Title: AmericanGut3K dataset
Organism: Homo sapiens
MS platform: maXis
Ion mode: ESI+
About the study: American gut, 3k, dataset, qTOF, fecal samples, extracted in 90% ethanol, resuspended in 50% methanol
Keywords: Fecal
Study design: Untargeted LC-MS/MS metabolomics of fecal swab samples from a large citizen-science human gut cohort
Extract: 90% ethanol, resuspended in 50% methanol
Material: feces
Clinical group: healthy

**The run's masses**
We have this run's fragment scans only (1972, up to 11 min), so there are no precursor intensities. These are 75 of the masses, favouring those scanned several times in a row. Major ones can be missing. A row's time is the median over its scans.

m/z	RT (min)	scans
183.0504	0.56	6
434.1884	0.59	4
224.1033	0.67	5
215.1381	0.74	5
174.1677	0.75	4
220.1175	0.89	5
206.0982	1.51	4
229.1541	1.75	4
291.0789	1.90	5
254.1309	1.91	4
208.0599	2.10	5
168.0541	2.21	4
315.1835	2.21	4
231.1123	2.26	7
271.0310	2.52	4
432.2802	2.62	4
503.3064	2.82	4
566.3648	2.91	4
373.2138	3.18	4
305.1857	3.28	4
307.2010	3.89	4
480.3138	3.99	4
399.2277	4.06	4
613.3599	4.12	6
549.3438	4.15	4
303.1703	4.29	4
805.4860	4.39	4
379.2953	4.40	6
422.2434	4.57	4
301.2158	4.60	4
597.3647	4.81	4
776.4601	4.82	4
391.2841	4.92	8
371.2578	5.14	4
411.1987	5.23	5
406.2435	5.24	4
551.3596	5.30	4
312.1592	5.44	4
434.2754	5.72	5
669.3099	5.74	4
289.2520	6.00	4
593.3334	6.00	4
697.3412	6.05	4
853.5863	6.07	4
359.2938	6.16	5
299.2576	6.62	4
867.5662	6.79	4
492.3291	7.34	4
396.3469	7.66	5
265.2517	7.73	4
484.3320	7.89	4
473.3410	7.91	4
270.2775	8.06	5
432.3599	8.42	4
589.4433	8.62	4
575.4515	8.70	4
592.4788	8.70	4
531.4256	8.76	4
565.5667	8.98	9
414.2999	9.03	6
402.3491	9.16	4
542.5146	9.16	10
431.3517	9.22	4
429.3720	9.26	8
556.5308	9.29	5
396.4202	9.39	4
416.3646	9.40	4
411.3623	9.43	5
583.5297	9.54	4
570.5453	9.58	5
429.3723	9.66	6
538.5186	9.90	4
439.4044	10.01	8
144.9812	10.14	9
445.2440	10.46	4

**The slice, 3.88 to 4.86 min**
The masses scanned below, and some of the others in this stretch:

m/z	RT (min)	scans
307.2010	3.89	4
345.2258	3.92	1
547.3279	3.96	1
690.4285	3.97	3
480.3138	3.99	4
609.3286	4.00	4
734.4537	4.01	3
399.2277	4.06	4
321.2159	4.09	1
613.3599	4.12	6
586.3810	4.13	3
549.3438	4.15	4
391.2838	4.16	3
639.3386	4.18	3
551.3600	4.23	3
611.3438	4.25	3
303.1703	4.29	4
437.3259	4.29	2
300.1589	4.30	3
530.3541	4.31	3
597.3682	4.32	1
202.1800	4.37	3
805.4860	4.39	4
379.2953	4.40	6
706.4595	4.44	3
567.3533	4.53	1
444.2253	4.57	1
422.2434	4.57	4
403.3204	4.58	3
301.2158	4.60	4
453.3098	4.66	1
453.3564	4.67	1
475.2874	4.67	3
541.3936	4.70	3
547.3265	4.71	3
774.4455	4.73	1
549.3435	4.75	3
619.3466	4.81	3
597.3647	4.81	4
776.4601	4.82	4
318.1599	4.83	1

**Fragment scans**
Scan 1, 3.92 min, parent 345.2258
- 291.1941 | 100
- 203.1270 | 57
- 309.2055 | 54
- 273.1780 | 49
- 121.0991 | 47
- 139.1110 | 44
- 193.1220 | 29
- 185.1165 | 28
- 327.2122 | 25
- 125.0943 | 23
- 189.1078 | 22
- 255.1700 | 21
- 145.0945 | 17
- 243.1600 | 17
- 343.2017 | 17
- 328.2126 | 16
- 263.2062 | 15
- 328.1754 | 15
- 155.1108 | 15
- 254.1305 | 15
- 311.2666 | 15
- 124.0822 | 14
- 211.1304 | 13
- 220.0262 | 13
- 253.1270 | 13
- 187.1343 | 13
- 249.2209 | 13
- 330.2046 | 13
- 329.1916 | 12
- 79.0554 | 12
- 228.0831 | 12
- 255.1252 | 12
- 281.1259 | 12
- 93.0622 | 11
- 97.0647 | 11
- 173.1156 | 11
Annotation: Tentative composition C18H33O6+.

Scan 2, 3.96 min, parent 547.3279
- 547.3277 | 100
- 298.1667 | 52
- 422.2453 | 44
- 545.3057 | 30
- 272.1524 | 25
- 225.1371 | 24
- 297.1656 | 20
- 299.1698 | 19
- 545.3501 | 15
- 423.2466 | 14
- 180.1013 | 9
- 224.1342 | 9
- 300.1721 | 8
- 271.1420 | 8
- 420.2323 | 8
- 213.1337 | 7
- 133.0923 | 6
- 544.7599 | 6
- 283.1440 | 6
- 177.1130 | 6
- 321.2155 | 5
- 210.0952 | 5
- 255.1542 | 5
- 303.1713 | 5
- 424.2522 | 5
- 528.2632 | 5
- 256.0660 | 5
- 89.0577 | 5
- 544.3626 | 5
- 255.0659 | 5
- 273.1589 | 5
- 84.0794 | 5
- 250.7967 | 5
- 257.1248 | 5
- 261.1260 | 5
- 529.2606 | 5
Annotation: C32H43N4O4+; most likely C32H42N4O4 as [M+H]+. No structure assigned. This scan alone may not settle the call. Confidence 0.70.
Peak assignments: 180.1013 C10H14NO2+; 213.1337 C9H17N4O2+; 225.1371 C15H17N2+; 257.1248 C10H17N4O4+; 261.1260 C19H17O+; 272.1524 C16H20N2O2+•; 273.1589 C16H21N2O2+; 283.1440 C17H19N2O2+; 298.1667 C18H22N2O2+•; 321.2155 C18H29N2O3+; 420.2323 C30H30NO+; 422.2453 C30H32NO+; 547.3277 C32H43N4O4+ (precursor)

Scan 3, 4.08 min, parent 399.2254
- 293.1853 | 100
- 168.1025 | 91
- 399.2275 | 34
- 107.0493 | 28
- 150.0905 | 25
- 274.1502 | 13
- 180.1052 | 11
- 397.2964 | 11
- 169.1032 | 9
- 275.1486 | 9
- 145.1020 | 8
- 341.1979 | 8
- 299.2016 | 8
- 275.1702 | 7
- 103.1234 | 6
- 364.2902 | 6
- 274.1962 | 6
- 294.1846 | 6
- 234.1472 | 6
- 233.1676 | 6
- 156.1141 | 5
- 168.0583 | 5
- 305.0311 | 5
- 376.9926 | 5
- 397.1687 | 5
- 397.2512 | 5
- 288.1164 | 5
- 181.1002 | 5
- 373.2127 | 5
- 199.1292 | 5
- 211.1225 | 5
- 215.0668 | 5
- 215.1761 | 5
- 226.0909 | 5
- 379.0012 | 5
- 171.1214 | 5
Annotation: C23H31N2O4+; most likely C23H30N2O4 as [M+H]+. No structure assigned. This scan alone may not settle the call. Confidence 0.78.
Peak assignments: 103.1234 C5H15N2+; 107.0493 C7H7O+; 150.0905 C9H12NO+; 181.1002 C14H13+; 211.1225 C14H15N2+; 234.1472 C14H20NO2+; 293.1853 C16H25N2O3+; 294.1846 C20H24NO+; 373.2127 C21H29N2O4+; 399.2275 C23H31N2O4+ (precursor)

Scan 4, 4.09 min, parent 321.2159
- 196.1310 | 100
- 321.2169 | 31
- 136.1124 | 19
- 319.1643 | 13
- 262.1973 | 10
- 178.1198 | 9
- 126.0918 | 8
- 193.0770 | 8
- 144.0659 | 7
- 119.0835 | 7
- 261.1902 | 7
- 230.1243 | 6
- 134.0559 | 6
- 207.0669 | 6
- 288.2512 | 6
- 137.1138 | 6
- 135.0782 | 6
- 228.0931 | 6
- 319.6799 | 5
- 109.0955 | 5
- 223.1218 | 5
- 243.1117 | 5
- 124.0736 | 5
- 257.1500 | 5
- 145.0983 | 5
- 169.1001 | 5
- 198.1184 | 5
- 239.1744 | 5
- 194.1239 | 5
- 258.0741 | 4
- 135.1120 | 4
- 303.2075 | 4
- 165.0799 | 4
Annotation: Tentative composition C18H29N2O3+. This scan alone may not settle the call. Much of the strong signal is not assigned to this ion.

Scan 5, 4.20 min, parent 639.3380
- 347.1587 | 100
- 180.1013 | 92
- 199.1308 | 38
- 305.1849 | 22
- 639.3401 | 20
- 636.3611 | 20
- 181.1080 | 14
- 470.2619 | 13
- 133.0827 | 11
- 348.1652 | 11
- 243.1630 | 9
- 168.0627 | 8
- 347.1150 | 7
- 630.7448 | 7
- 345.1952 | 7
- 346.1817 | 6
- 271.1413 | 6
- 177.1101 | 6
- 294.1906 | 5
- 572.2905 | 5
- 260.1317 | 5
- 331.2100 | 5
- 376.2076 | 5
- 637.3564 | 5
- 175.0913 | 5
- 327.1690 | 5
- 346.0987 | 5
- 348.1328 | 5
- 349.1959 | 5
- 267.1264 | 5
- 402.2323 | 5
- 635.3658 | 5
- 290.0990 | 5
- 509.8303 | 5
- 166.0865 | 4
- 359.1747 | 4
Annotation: C34H47N4O8+; most likely C34H46N4O8 as [M+H]+. No structure assigned. This scan alone may not settle the call. Confidence 0.72.
Peak assignments: 166.0865 C9H12NO2+; 180.1013 C10H14NO2+; 181.1080 C8H13N4O+; 294.1906 C13H28NO6+; 305.1849 C17H25N2O3+; 327.1690 C19H23N2O3+; 331.2100 C17H31O6+; 345.1952 C23H25N2O+; 347.1587 C18H23N2O5+; 348.1328 C20H18N3O3+; 348.1652 C15H26NO8+; 359.1747 C23H23N2O2+; 376.2076 C16H30N3O7+; 470.2619 C26H36N3O5+; 639.3401 C34H47N4O8+ (precursor)

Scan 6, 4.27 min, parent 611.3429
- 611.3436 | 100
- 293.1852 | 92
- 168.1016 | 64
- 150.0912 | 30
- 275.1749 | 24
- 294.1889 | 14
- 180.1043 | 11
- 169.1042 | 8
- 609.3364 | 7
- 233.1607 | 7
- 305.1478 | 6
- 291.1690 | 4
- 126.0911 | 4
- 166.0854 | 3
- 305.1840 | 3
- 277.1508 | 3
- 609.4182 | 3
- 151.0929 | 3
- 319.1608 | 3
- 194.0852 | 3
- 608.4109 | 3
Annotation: C33H47N4O7+; most likely C33H46N4O7 as [M+H]+. No structure assigned. Confidence 0.79. Class: Tetrapyrroles and derivatives. This scan alone may not settle the call.
Peak assignments: 150.0912 C9H12NO+; 168.1016 C9H14NO2+; 233.1607 C9H21N4O3+; 275.1749 C16H23N2O2+; 291.1690 C16H23N2O3+; 293.1852 C16H25N2O3+; 305.1478 C16H21N2O4+; 611.3436 C33H47N4O7+ (precursor)

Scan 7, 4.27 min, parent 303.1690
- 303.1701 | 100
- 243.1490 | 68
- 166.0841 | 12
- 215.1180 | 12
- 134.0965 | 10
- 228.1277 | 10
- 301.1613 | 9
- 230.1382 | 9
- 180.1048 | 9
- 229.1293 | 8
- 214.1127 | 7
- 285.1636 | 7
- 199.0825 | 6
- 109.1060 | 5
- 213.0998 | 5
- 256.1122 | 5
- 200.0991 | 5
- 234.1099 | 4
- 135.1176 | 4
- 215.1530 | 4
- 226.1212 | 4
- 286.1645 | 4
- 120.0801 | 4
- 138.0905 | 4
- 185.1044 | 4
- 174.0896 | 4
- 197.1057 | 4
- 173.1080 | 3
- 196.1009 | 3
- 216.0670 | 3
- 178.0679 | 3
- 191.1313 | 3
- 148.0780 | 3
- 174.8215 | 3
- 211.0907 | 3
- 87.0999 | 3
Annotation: Tentative composition C17H23N2O3+. Confidence 0.53.
Peak assignments: 120.0801 C8H10N+; 134.0965 C9H12N+; 138.0905 C8H12NO+; 215.1180 C13H15N2O+; 215.1530 C14H19N2+; 226.1212 C15H16NO+; 243.1490 C15H19N2O+; 303.1701 C17H23N2O3+ (precursor)

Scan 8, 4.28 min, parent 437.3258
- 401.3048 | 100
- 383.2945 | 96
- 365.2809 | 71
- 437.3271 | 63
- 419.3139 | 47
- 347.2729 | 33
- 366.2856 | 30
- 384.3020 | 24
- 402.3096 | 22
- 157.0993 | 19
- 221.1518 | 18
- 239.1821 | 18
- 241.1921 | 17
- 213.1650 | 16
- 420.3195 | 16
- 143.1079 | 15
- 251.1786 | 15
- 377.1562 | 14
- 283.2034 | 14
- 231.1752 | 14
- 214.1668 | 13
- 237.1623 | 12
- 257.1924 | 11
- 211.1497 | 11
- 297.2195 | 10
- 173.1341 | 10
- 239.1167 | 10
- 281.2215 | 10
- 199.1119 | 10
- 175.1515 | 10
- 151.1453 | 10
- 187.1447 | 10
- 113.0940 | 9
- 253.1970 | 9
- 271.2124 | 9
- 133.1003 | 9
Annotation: The ion is C26H45O5+. This scan alone may not settle the call.

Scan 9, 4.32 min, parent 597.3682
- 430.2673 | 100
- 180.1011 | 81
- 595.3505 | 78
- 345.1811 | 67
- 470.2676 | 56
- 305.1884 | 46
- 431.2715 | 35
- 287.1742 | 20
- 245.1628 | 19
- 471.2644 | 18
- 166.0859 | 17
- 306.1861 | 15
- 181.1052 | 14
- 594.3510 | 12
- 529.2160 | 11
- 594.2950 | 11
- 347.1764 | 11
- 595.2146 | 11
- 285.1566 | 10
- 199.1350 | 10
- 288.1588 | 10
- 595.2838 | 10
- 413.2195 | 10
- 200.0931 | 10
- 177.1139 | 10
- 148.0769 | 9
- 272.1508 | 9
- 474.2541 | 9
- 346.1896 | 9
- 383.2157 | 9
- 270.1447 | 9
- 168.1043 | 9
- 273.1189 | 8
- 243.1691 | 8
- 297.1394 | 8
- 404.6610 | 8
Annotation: [M+H]+ of C33H48N4O6; best candidate, uncertain: Stercobilinogen, CCC1C(=O)NC(Cc2[nH]c(Cc3[nH]c(CC4NC(=O)C(C)C4CC)c(C)c3CCC(=O)O)c(CCC(=O)O)c2C)C1C. Confidence 0.67.
Peak assignments: 166.0859 C9H12NO2+; 180.1011 C10H14NO2+; 199.1350 C14H17N+•; 243.1691 C12H23N2O3+; 270.1447 C12H20N3O4+; 273.1189 C10H17N4O5+; 285.1566 C14H23NO5+•; 287.1742 C17H23N2O2+; 288.1588 C17H22NO3+; 297.1394 C21H17N2+; 305.1884 C22H25O+; 345.1811 C19H25N2O4+; 346.1896 C22H24N3O+; 383.2157 C19H31N2O6+; 430.2673 C24H36N3O4+; 470.2676 C31H36NO3+; 471.2644 C30H35N2O3+
Candidates for C33H48N4O6 [M+H]+, with the chance of each: Stercobilinogen, CCC1C(=O)NC(Cc2[nH]c(Cc3[nH]c(CC4NC(=O)C(C)C4CC)c(C)c3CCC(=O)O)c(CCC(=O)O)c2C)C1C, p=0.67; not listed, p=0.33

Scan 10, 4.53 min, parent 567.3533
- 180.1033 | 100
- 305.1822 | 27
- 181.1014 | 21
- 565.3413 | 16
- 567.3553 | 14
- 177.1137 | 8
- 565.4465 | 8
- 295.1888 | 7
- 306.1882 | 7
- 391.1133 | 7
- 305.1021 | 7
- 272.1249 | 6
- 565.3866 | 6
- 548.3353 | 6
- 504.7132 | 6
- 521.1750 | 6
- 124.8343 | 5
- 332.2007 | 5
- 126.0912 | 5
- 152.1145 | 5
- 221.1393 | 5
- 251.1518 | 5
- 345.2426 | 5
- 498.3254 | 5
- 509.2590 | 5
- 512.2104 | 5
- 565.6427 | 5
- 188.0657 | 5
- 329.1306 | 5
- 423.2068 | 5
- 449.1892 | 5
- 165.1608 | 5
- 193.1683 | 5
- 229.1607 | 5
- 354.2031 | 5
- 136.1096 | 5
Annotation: Tentative composition C32H47N4O5+. This scan alone may not settle the call.

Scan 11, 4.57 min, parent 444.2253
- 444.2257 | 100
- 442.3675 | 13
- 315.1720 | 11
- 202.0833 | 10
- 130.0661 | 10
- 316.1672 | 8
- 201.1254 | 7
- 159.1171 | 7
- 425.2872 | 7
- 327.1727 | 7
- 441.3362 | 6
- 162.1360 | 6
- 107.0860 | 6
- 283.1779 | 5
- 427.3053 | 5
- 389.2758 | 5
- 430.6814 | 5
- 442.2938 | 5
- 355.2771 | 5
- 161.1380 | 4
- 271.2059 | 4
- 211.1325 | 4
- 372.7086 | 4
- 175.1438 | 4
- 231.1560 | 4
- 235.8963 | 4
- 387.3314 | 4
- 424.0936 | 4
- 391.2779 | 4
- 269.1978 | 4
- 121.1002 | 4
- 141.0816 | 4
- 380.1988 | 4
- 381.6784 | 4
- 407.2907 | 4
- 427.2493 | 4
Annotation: The ion is C25H31N3NaO3+. This ion alone may not settle the call.

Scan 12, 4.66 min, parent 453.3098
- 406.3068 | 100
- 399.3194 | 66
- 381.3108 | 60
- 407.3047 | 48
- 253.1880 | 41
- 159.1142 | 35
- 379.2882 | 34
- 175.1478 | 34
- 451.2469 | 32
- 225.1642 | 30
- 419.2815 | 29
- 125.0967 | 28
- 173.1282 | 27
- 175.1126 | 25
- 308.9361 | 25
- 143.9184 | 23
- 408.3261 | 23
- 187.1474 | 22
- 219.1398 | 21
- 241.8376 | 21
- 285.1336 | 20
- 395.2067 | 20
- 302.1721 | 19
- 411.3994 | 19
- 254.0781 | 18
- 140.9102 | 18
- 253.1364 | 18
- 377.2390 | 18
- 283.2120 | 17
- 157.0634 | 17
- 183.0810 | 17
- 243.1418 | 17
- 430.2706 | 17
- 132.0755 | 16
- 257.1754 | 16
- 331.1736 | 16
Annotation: Precursor loses CH2O2 to 407.3047. Small ions: 173.1282 C8H17N2O2+.

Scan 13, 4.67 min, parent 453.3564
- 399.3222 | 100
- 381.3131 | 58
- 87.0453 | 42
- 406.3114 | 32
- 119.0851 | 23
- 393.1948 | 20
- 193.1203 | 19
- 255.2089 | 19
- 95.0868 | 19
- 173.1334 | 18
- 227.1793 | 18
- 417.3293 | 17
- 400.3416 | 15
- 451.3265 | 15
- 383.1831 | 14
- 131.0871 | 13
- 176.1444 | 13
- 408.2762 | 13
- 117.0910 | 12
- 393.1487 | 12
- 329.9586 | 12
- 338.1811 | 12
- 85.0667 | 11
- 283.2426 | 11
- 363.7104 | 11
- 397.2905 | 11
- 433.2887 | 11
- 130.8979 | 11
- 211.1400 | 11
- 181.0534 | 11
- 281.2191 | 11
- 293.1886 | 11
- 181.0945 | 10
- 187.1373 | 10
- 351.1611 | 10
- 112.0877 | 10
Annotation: Tentative composition C27H49O5+.

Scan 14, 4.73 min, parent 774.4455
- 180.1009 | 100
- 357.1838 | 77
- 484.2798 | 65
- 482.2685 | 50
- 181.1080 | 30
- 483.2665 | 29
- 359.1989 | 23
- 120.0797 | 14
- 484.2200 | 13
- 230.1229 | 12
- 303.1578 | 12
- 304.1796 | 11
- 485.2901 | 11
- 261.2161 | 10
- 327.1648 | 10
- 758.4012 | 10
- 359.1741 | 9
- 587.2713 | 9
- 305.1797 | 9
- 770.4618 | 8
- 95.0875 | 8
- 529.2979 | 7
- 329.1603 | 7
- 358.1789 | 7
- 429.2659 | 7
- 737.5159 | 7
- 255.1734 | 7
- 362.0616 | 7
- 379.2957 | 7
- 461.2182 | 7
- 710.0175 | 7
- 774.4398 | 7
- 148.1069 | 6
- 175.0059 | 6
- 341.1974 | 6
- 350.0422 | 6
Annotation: Small ions: 148.1069 C5H14N3O2+, 120.0797 C8H10N+.

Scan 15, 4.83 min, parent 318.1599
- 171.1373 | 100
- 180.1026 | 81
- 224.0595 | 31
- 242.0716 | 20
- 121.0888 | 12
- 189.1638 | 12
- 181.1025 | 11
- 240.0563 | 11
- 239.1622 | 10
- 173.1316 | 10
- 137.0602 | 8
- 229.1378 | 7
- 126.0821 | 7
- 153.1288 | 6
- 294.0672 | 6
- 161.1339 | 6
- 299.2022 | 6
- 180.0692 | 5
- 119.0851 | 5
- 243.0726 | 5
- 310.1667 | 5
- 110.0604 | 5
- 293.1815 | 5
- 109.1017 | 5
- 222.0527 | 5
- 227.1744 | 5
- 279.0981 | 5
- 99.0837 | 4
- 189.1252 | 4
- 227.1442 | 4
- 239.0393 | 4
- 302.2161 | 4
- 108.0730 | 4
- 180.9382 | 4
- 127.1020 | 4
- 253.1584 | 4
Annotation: Small ions: 173.1316 C13H17+, 119.0851 C9H11+.

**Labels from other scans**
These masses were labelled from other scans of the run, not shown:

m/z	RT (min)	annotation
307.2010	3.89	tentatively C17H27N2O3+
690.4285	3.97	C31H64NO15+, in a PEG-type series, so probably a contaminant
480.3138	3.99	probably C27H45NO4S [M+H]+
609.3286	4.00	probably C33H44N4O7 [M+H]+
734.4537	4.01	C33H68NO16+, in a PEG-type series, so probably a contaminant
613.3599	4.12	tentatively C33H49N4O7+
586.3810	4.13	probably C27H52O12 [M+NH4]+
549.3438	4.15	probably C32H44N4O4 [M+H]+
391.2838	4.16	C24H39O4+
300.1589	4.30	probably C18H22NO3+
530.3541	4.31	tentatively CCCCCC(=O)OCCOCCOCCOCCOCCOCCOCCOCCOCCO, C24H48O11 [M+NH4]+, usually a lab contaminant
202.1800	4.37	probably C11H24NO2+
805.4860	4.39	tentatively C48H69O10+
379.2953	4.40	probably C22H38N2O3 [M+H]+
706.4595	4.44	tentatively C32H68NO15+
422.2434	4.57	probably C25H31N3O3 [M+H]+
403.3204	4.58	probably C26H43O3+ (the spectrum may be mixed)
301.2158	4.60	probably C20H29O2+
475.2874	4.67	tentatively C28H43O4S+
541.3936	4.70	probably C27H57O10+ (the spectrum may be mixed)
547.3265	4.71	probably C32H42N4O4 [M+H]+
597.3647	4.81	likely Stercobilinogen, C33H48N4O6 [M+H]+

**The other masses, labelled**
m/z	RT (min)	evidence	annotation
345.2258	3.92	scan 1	tentatively C18H33O6+
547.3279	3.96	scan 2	probably C32H42N4O4 [M+H]+
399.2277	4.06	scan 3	probably C23H30N2O4 [M+H]+
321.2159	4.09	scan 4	tentatively C18H29N2O3+ (the spectrum may be mixed)
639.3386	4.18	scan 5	probably C34H46N4O8 [M+H]+
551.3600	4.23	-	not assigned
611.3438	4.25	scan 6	probably C33H46N4O7 [M+H]+
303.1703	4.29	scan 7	tentatively C17H23N2O3+
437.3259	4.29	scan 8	probably C26H45O5+
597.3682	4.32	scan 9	tentatively Stercobilinogen, C33H48N4O6 [M+H]+
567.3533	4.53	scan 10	tentatively C32H47N4O5+
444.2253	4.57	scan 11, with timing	probably [M+Na]+ of the molecule that gives 422.2434 (C25H31N3O3)
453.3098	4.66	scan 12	not assigned
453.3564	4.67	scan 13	tentatively C27H49O5+
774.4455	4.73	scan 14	not assigned
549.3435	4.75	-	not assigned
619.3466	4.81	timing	probably [M+Na]+ of the molecule that gives 597.3647 (likely Stercobilinogen)
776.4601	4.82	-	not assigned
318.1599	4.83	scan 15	not assigned

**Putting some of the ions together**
- At 4.57 min, 2 masses probably come from one molecule, C25H31N3O3: 422.2434 [M+H]+ and 444.2253 [M+Na]+.
- At 4.81 min, 2 masses probably come from one molecule, likely Stercobilinogen (C33H48N4O6): 597.3647 [M+H]+ and 619.3466 [M+Na]+.